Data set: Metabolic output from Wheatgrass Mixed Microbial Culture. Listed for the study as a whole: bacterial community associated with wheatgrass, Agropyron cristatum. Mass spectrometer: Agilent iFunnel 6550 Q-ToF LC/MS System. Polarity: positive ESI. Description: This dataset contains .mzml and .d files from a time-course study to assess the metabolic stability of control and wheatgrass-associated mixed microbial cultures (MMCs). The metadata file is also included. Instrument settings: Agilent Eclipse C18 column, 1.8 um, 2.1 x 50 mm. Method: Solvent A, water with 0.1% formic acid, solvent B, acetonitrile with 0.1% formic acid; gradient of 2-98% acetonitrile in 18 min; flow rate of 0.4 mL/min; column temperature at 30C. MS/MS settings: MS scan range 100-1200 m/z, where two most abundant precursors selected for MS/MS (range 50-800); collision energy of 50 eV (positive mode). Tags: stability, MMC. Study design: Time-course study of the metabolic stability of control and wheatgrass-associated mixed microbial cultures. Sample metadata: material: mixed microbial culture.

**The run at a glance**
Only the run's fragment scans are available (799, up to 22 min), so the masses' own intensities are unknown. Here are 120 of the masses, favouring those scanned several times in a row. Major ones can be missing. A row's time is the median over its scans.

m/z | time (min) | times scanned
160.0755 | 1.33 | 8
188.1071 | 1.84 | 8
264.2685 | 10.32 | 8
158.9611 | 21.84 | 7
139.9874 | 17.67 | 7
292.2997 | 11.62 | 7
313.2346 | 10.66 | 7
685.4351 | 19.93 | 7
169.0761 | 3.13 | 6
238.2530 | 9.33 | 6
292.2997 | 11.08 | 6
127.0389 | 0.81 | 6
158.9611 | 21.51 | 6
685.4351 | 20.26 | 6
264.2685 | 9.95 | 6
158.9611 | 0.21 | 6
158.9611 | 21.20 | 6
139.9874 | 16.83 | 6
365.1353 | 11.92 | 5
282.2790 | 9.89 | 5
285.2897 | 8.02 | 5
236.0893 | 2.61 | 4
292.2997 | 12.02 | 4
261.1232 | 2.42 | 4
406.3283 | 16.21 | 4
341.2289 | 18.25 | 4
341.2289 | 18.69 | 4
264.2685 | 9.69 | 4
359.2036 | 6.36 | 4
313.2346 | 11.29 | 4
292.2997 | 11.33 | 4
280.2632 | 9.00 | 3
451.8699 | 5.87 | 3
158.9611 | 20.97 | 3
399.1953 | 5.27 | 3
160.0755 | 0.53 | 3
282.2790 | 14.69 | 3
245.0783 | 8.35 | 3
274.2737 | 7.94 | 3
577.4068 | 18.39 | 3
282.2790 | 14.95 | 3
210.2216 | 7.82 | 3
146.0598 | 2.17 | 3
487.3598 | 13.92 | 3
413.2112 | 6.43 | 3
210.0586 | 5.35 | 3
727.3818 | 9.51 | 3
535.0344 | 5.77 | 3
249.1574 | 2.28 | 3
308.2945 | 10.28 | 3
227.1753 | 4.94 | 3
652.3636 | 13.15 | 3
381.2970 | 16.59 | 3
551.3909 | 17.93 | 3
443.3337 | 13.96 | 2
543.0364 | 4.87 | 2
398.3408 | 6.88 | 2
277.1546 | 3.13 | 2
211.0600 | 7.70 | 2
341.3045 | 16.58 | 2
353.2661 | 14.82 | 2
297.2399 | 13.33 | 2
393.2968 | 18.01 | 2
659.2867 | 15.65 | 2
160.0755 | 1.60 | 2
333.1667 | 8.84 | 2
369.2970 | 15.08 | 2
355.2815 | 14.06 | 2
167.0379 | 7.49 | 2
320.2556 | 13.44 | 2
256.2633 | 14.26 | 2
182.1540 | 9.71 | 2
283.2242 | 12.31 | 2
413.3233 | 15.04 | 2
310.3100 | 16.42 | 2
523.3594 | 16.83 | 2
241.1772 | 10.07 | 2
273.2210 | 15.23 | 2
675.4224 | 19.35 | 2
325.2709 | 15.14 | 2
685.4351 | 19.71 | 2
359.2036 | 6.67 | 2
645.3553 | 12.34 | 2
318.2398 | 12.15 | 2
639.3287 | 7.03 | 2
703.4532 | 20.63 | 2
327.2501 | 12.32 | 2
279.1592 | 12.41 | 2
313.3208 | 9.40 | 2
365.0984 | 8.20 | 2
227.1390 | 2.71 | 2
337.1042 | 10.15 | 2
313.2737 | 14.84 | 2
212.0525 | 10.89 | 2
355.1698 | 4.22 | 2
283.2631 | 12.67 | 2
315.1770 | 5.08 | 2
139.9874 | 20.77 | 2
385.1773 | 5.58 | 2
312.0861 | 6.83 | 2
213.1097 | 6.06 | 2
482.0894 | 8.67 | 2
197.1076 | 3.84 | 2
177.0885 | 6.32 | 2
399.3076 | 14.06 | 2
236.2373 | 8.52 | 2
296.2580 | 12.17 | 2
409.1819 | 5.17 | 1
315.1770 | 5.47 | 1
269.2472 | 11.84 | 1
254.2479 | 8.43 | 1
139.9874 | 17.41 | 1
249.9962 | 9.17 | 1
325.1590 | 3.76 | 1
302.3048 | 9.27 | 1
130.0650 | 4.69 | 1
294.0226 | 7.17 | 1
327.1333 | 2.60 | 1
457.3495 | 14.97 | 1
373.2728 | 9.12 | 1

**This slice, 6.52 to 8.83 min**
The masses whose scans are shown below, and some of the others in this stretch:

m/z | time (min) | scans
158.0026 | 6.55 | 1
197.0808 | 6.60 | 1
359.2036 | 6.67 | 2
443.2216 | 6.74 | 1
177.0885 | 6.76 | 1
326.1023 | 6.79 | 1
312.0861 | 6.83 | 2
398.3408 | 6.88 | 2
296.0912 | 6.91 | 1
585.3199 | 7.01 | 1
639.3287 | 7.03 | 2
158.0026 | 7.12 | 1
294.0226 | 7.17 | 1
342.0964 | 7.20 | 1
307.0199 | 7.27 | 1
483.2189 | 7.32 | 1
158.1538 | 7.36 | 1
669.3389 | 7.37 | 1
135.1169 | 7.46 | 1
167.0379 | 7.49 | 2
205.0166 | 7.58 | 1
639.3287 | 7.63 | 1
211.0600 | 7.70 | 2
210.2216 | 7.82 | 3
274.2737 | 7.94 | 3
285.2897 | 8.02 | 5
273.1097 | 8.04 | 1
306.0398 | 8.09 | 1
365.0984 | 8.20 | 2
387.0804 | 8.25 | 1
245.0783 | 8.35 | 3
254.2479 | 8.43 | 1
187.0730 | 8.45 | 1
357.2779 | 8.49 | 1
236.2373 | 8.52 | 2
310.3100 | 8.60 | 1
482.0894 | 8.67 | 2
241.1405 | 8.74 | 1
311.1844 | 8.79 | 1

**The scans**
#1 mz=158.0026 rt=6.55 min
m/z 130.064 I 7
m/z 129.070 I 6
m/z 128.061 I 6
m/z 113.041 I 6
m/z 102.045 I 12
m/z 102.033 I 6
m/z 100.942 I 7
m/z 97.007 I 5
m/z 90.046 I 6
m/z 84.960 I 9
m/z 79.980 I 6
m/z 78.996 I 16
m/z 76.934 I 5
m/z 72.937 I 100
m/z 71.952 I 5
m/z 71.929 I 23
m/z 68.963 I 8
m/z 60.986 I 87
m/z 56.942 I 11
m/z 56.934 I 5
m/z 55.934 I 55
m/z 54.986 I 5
Reads as inorganic or metal-containing ion.

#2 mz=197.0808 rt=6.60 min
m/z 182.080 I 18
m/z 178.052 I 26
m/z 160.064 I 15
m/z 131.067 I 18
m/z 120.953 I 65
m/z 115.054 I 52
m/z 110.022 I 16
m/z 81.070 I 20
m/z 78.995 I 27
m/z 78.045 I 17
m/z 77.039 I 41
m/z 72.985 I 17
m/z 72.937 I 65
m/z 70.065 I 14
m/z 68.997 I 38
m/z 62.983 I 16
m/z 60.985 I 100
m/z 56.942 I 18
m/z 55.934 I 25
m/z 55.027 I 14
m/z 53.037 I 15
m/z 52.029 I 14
Fragments with one fitting formula: 81.070 C6H9+, 77.039 C6H5+. No confident formula. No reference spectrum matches.

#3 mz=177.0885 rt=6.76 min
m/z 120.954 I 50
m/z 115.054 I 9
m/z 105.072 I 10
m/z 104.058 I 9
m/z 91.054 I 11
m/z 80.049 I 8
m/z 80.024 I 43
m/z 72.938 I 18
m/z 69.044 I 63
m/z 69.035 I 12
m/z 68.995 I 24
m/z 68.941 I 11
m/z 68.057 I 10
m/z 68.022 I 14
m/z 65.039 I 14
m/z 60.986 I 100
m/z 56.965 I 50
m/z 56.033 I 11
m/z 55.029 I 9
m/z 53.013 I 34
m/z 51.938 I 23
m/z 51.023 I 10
Fragments with one fitting formula: 80.024 C3H2N3+, 69.044 C3H5N2+, 65.039 C5H5+, 55.029 C2H3N2+, 51.023 C4H3+. No confident formula. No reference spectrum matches.

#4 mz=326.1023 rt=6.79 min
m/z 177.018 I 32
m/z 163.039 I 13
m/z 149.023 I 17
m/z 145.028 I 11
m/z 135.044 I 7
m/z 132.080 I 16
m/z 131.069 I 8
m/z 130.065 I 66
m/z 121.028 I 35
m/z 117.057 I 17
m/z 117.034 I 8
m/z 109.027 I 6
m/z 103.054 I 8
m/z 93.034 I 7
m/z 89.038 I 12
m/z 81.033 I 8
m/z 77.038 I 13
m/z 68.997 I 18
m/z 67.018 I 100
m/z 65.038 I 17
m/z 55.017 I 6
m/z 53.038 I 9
C18H16NO5+; most likely C18H15NO5 as [M+H]+. No structure assigned.
Peak assignments:
  177.018 C9H5O4+
  163.039 C9H7O3+
  149.023 C8H5O3+
  145.028 C9H5O2+
  135.044 C8H7O2+
  132.080 C9H10N+
  130.065 C9H8N+
  121.028 C7H5O2+
  117.057 C8H7N+•
  117.034 C8H5O+
  109.027 C6H5O2+
  103.054 C8H7+
  93.034 C6H5O+
  89.038 C7H5+
  81.033 C5H5O+
  77.038 C6H5+
  68.997 C3HO2+
  67.018 C4H3O+
  65.038 C5H5+
  55.017 C3H3O+
  53.038 C4H5+

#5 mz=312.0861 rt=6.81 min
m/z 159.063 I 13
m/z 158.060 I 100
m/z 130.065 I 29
Best ion formula, uncertain: C17H14NO5+.
Peak assignments:
  158.060 C10H8NO+
  130.065 C9H8N+

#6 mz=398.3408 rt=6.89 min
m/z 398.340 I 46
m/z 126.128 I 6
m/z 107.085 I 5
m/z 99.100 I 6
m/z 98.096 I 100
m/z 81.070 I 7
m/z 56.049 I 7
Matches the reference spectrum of Solanidine. Formula C27H43NO, ion [M+H]+, structure CC1CCC2C(C)C3C(CC4C5CC=C6CC(O)CCC6(C)C5CCC43C)N2C1. (Lipids and lipid-like molecules / Steroids and steroid derivatives).
Peak assignments:
  398.340 C27H44NO+ (precursor)
  126.128 C8H16N+
  107.085 C8H11+
  98.096 C6H12N+
  81.070 C6H9+
  56.049 C3H6N+

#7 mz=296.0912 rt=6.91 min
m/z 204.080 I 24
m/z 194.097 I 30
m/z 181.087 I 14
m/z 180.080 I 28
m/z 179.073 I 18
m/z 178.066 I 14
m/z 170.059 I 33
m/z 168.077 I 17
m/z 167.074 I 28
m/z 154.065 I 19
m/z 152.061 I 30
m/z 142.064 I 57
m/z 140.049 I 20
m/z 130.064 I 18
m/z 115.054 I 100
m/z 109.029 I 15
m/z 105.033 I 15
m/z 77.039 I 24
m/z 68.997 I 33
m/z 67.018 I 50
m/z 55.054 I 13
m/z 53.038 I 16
C17H14NO4+; most likely C17H13NO4 as [M+H]+. No structure assigned.
Peak assignments:
  204.080 C15H10N+ (C2H4O4 lost)
  194.097 C14H12N+
  180.080 C13H10N+
  179.073 C13H9N+•
  167.074 C12H9N+•
  154.065 C11H8N+
  152.061 C12H8+•
  142.064 C10H8N+
  140.049 C10H6N+
  130.064 C9H8N+
  115.054 C9H7+
  109.029 C6H5O2+
  105.033 C7H5O+
  77.039 C6H5+
  68.997 C3HO2+
  67.018 C4H3O+
  55.054 C4H7+
  53.038 C4H5+

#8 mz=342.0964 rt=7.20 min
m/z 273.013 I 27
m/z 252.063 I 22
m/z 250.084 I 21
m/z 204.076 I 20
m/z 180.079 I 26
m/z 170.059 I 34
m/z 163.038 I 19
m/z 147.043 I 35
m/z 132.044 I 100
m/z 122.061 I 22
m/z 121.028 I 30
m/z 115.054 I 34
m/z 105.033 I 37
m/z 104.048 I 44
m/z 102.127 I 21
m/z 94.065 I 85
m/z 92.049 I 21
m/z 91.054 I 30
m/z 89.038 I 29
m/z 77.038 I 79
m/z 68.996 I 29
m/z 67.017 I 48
Fragments with one fitting formula: 115.054 C9H7+, 102.127 C6H16N+, 94.065 C6H8N+, 92.049 C6H6N+, 91.054 C7H7+, 89.038 C7H5+, 77.038 C6H5+. No confident formula. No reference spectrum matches.

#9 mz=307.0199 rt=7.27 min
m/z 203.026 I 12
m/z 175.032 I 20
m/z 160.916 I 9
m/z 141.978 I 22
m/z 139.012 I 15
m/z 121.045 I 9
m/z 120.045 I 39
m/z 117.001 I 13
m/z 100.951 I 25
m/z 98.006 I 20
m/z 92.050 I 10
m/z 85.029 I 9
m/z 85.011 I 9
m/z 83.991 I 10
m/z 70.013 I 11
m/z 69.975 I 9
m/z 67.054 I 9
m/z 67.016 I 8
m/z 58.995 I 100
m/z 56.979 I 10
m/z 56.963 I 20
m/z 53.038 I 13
C13H11N2O3S2+; most likely C13H10N2O3S2 as [M+H]+. No structure assigned.
Peak assignments:
  203.026 C10H7N2OS+
  175.032 C9H7N2S+
  141.978 C5H4NS2+
  120.045 C7H6NO+
  117.001 C4H5O2S+
  100.951 C3HS2+
  98.006 C4H4NS+
  92.050 C6H6N+
  85.011 C4H5S+
  83.991 C3H2NS+
  69.975 C2NS+
  67.054 C5H7+
  58.995 C2H3S+
  56.979 C2HS+
  53.038 C4H5+
Possible structures for C13H10N2O3S2 [M+H]+ (probability):
  O=C(O)C1CSC(c2csc(-c3ccccc3O)n2)=N1 38%
  O=C(O)C1CSC(C=Cc2nc3ccc(O)cc3s2)=N1 3%
  other 59%

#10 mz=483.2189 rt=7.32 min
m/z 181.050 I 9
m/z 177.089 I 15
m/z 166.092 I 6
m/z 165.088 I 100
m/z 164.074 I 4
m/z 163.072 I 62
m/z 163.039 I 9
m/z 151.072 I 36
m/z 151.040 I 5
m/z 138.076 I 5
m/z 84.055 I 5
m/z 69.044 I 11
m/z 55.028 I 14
Fragments with one fitting formula: 84.055 C3H6N3+, 69.044 C3H5N2+, 55.028 C2H3N2+. No confident formula. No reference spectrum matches.

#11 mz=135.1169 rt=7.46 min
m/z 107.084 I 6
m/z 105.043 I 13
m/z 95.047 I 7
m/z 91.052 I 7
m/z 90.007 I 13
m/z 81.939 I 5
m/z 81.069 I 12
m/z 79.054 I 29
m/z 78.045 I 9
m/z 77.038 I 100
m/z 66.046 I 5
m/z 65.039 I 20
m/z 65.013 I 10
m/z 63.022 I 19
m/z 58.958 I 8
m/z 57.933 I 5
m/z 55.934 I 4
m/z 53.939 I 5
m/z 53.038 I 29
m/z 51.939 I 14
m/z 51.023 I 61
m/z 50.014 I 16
The ion is C10H15+.
Peak assignments:
  107.084 C8H11+ (C2H4 lost)
  81.069 C6H9+ (C4H6 lost)
  79.054 C6H7+ (C4H8 lost)
  77.038 C6H5+ (C4H10 lost)
  65.039 C5H5+ (C5H10 lost)
  53.038 C4H5+ (C6H10 lost)
  51.023 C4H3+ (C6H12 lost)
  50.014 C4H2+•

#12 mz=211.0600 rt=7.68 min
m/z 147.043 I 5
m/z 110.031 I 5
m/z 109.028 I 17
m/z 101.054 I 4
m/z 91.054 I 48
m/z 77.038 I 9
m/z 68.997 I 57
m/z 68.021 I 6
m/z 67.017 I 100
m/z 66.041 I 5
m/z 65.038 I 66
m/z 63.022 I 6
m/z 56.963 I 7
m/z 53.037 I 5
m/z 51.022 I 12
C10H11O5+; most likely C10H10O5 as [M+H]+. No structure assigned.
Peak assignments:
  109.028 C6H5O2+
  91.054 C7H7+
  77.038 C6H5+
  68.997 C3HO2+
  67.017 C4H3O+
  65.038 C5H5+
  63.022 C5H3+
  51.022 C4H3+

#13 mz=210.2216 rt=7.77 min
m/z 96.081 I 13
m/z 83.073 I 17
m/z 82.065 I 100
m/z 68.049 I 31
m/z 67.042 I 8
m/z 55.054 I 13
C14H28N+; most likely C14H27N as [M+H]+. No structure assigned.
Peak assignments:
  96.081 C6H10N+
  82.065 C5H8N+
  68.049 C4H6N+
  55.054 C4H7+
Possible structures for C14H27N [M+H]+ (probability):
  5-decyl-2,3-dihydro-1H-pyrrole, CCCCCCCCCCC1=CCCN1 19%
  CCCCCCCCCC1CCN=C1C (in silico) 15%
  other 66%

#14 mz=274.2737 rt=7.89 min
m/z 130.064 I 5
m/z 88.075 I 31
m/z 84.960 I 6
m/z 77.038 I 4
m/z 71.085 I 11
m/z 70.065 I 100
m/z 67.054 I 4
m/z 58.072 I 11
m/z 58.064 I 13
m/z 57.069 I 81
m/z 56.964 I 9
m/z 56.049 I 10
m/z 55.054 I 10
The ion is C16H36NO2+.
Peak assignments:
  88.075 C4H10NO+
  71.085 C5H11+
  70.065 C4H8N+
  67.054 C5H7+
  58.064 C3H8N+
  57.069 C4H9+
  56.049 C3H6N+
  55.054 C4H7+
Possible structures (probability):
  Lauryldiethanolamine, CCCCCCCCCCCCN(CCO)CCO as [M+H]+ 32%
  2-[2-ethyldecyl(2-hydroxyethyl)amino]ethanol, CCCCCCCCC(CC)CN(CCO)CCO as [M+H]+ 5%
  Palmitic acid, CCCCCCCCCCCCCCCC(=O)O as [M+NH4]+ 4%
  other 59%

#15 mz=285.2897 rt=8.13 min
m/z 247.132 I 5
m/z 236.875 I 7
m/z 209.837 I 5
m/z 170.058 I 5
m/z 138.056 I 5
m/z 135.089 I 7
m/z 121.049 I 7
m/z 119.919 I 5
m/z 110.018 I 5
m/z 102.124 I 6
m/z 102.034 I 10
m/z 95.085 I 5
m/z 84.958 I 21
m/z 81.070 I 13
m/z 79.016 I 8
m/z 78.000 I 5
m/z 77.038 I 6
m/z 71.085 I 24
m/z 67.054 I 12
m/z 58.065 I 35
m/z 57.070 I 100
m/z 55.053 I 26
C17H37N2O+; most likely C17H36N2O as [M+H]+. No structure assigned.
Peak assignments:
  95.085 C7H11+
  81.070 C6H9+
  77.038 C6H5+
  71.085 C5H11+
  67.054 C5H7+
  58.065 C3H8N+
  57.070 C4H9+
  55.053 C4H7+
Possible structures for C17H36N2O [M+H]+ (probability):
  N-[3-(Dimethylamino)propyl]dodecanamide, CCCCCCCCCCCC(=O)NCCCN(C)C 14%
  other 86%

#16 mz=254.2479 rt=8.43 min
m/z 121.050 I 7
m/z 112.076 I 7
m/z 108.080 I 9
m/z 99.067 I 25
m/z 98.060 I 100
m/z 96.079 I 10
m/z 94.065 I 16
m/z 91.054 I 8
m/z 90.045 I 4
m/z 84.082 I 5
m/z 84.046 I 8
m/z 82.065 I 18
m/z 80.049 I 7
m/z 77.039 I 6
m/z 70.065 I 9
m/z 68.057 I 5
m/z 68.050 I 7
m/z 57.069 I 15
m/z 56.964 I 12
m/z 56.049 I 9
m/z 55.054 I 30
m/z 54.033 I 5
C16H32NO+; most likely C16H31NO as [M+H]+. No structure assigned.
Peak assignments:
  112.076 C6H10NO+
  108.080 C7H10N+
  98.060 C5H8NO+
  94.065 C6H8N+
  91.054 C7H7+
  82.065 C5H8N+
  80.049 C5H6N+
  77.039 C6H5+
  70.065 C4H8N+
  68.050 C4H6N+
  57.069 C4H9+
  56.049 C3H6N+
  55.054 C4H7+
  54.033 C3H4N+

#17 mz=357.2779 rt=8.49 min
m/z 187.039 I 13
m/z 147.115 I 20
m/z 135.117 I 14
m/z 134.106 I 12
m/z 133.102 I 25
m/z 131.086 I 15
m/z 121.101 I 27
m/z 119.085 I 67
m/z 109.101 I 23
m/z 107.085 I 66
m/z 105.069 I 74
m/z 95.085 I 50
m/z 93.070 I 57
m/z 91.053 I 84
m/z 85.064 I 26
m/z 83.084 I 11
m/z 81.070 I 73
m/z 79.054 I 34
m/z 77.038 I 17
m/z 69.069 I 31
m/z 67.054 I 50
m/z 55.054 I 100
Best ion formula, uncertain: C24H37O2+.
Peak assignments:
  135.117 C10H15+
  133.102 C10H13+
  131.086 C10H11+
  121.101 C9H13+
  119.085 C9H11+
  109.101 C8H13+
  107.085 C8H11+
  105.069 C8H9+
  95.085 C7H11+
  93.070 C7H9+
  91.053 C7H7+
  85.064 C5H9O+
  81.070 C6H9+
  79.054 C6H7+
  77.038 C6H5+
  69.069 C5H9+
  67.054 C5H7+
  55.054 C4H7+

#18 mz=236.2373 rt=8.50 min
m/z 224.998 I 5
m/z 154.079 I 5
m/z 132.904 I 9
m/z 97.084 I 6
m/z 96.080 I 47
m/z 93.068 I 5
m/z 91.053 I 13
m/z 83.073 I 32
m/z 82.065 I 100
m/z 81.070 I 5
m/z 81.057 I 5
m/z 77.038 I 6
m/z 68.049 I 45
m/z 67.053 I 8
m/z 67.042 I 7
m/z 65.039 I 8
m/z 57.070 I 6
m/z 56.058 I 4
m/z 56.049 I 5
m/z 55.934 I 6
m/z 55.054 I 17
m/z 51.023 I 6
C16H30N+; most likely C16H29N as [M+H]+. No structure assigned.
Peak assignments:
  96.080 C6H10N+
  91.053 C7H7+
  82.065 C5H8N+
  81.070 C6H9+
  77.038 C6H5+
  68.049 C4H6N+
  67.053 C5H7+
  65.039 C5H5+
  57.070 C4H9+
  56.049 C3H6N+
  55.054 C4H7+
  51.023 C4H3+
Possible structures for C16H29N [M+H]+ (probability):
  CCCCCCC=CCCCC1CCN=C1C (in silico) 12%
  other 88%

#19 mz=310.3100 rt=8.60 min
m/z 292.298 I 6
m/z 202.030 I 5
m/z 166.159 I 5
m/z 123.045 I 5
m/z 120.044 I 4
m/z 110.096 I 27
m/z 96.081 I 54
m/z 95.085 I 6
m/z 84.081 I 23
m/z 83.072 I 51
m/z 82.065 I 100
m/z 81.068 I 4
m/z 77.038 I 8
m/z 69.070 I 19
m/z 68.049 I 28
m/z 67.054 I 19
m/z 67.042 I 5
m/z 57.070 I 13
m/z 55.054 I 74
C20H40NO+; most likely C20H39NO as [M+H]+. No structure assigned.
Peak assignments:
  166.159 C11H20N+
  110.096 C7H12N+
  96.081 C6H10N+
  95.085 C7H11+
  84.081 C5H10N+
  82.065 C5H8N+
  77.038 C6H5+
  69.070 C5H9+
  68.049 C4H6N+
  67.054 C5H7+
  57.070 C4H9+
  55.054 C4H7+

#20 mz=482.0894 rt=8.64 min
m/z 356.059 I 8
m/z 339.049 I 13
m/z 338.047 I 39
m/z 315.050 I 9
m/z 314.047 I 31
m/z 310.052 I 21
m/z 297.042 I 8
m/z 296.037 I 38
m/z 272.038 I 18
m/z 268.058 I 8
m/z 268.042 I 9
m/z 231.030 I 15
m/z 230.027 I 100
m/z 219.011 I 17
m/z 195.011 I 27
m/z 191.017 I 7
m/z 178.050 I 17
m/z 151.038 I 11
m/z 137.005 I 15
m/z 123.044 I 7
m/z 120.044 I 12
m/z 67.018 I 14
Candidate ion formulas, none certain: C16H24N3O10S2+ 0.63. Assuming C16H24N3O10S2+: assigned ions: 338.047 C10H16N3O6S2+, 314.047 C8H16N3O6S2+, 296.037 C8H14N3O5S2+, 195.011 C9H7O3S+, 178.050 C9H8NO3+, 137.005 C7H5OS+, 123.044 C7H7O2+, 120.044 C7H6NO+, 67.018 C4H3O+. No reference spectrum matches.

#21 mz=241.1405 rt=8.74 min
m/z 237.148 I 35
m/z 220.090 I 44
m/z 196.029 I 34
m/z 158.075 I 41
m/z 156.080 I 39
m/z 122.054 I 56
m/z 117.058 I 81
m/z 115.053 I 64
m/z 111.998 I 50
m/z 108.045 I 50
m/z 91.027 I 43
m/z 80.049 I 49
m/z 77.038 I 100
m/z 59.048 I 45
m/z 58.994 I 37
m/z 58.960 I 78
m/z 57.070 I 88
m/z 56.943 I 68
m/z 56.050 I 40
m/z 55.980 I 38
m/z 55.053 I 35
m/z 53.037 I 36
Fragments with one fitting formula: 80.049 C5H6N+, 57.070 C4H9+. No confident formula. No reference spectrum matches.

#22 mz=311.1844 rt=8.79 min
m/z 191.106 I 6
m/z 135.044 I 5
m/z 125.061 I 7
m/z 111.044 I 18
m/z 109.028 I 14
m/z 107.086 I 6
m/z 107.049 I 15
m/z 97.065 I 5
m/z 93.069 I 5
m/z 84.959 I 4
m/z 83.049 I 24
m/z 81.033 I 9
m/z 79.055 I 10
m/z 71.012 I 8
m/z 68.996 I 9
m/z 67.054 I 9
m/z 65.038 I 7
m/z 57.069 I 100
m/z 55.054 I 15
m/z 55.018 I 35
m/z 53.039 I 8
Best ion formula, uncertain: C17H27O5+. This scan alone may not settle the call.
Peak assignments:
  191.106 C12H15O2+
  135.044 C8H7O2+
  111.044 C6H7O2+
  109.028 C6H5O2+
  107.086 C8H11+
  107.049 C7H7O+
  97.065 C6H9O+
  93.069 C7H9+
  83.049 C5H7O+
  81.033 C5H5O+
  79.055 C6H7+
  71.012 C3H3O2+
  68.996 C3HO2+
  67.054 C5H7+
  65.038 C5H5+
  57.069 C4H9+
  55.054 C4H7+
  55.018 C3H3O+
  53.039 C4H5+

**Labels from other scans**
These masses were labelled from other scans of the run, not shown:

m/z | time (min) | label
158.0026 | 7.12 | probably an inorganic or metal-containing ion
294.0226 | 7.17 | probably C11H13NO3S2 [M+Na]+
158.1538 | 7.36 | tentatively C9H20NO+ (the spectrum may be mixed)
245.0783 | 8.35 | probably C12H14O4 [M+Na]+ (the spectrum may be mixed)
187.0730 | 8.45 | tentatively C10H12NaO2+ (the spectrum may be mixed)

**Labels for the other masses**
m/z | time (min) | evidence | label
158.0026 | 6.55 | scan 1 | probably an inorganic or metal-containing ion
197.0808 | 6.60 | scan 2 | unknown
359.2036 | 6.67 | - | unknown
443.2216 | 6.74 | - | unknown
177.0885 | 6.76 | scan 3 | unknown
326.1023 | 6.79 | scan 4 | probably C18H15NO5 [M+H]+
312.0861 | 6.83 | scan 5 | tentatively C17H14NO5+
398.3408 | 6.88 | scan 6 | putatively Solanidine, C27H43NO [M+H]+
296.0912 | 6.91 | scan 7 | probably C17H13NO4 [M+H]+
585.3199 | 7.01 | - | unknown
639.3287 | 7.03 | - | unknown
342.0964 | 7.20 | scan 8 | unknown
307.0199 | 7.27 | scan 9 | probably C13H10N2O3S2 [M+H]+
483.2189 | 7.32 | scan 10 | unknown
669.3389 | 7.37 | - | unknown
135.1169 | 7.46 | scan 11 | C10H15+
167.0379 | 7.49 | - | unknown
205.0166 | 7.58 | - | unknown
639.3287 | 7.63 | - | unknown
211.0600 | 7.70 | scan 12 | probably C10H10O5 [M+H]+
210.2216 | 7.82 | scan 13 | probably C14H27N [M+H]+
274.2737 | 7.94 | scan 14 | C16H36NO2+
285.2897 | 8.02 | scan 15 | probably C17H36N2O [M+H]+
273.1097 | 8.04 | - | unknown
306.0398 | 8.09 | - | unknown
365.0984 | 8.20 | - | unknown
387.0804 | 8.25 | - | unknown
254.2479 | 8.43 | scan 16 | probably C16H31NO [M+H]+
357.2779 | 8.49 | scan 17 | tentatively C24H37O2+
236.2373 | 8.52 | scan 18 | probably C16H29N [M+H]+
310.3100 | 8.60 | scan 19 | probably C20H39NO [M+H]+
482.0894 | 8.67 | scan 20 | unknown
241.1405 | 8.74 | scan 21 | unknown
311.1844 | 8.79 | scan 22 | tentatively C17H27O5+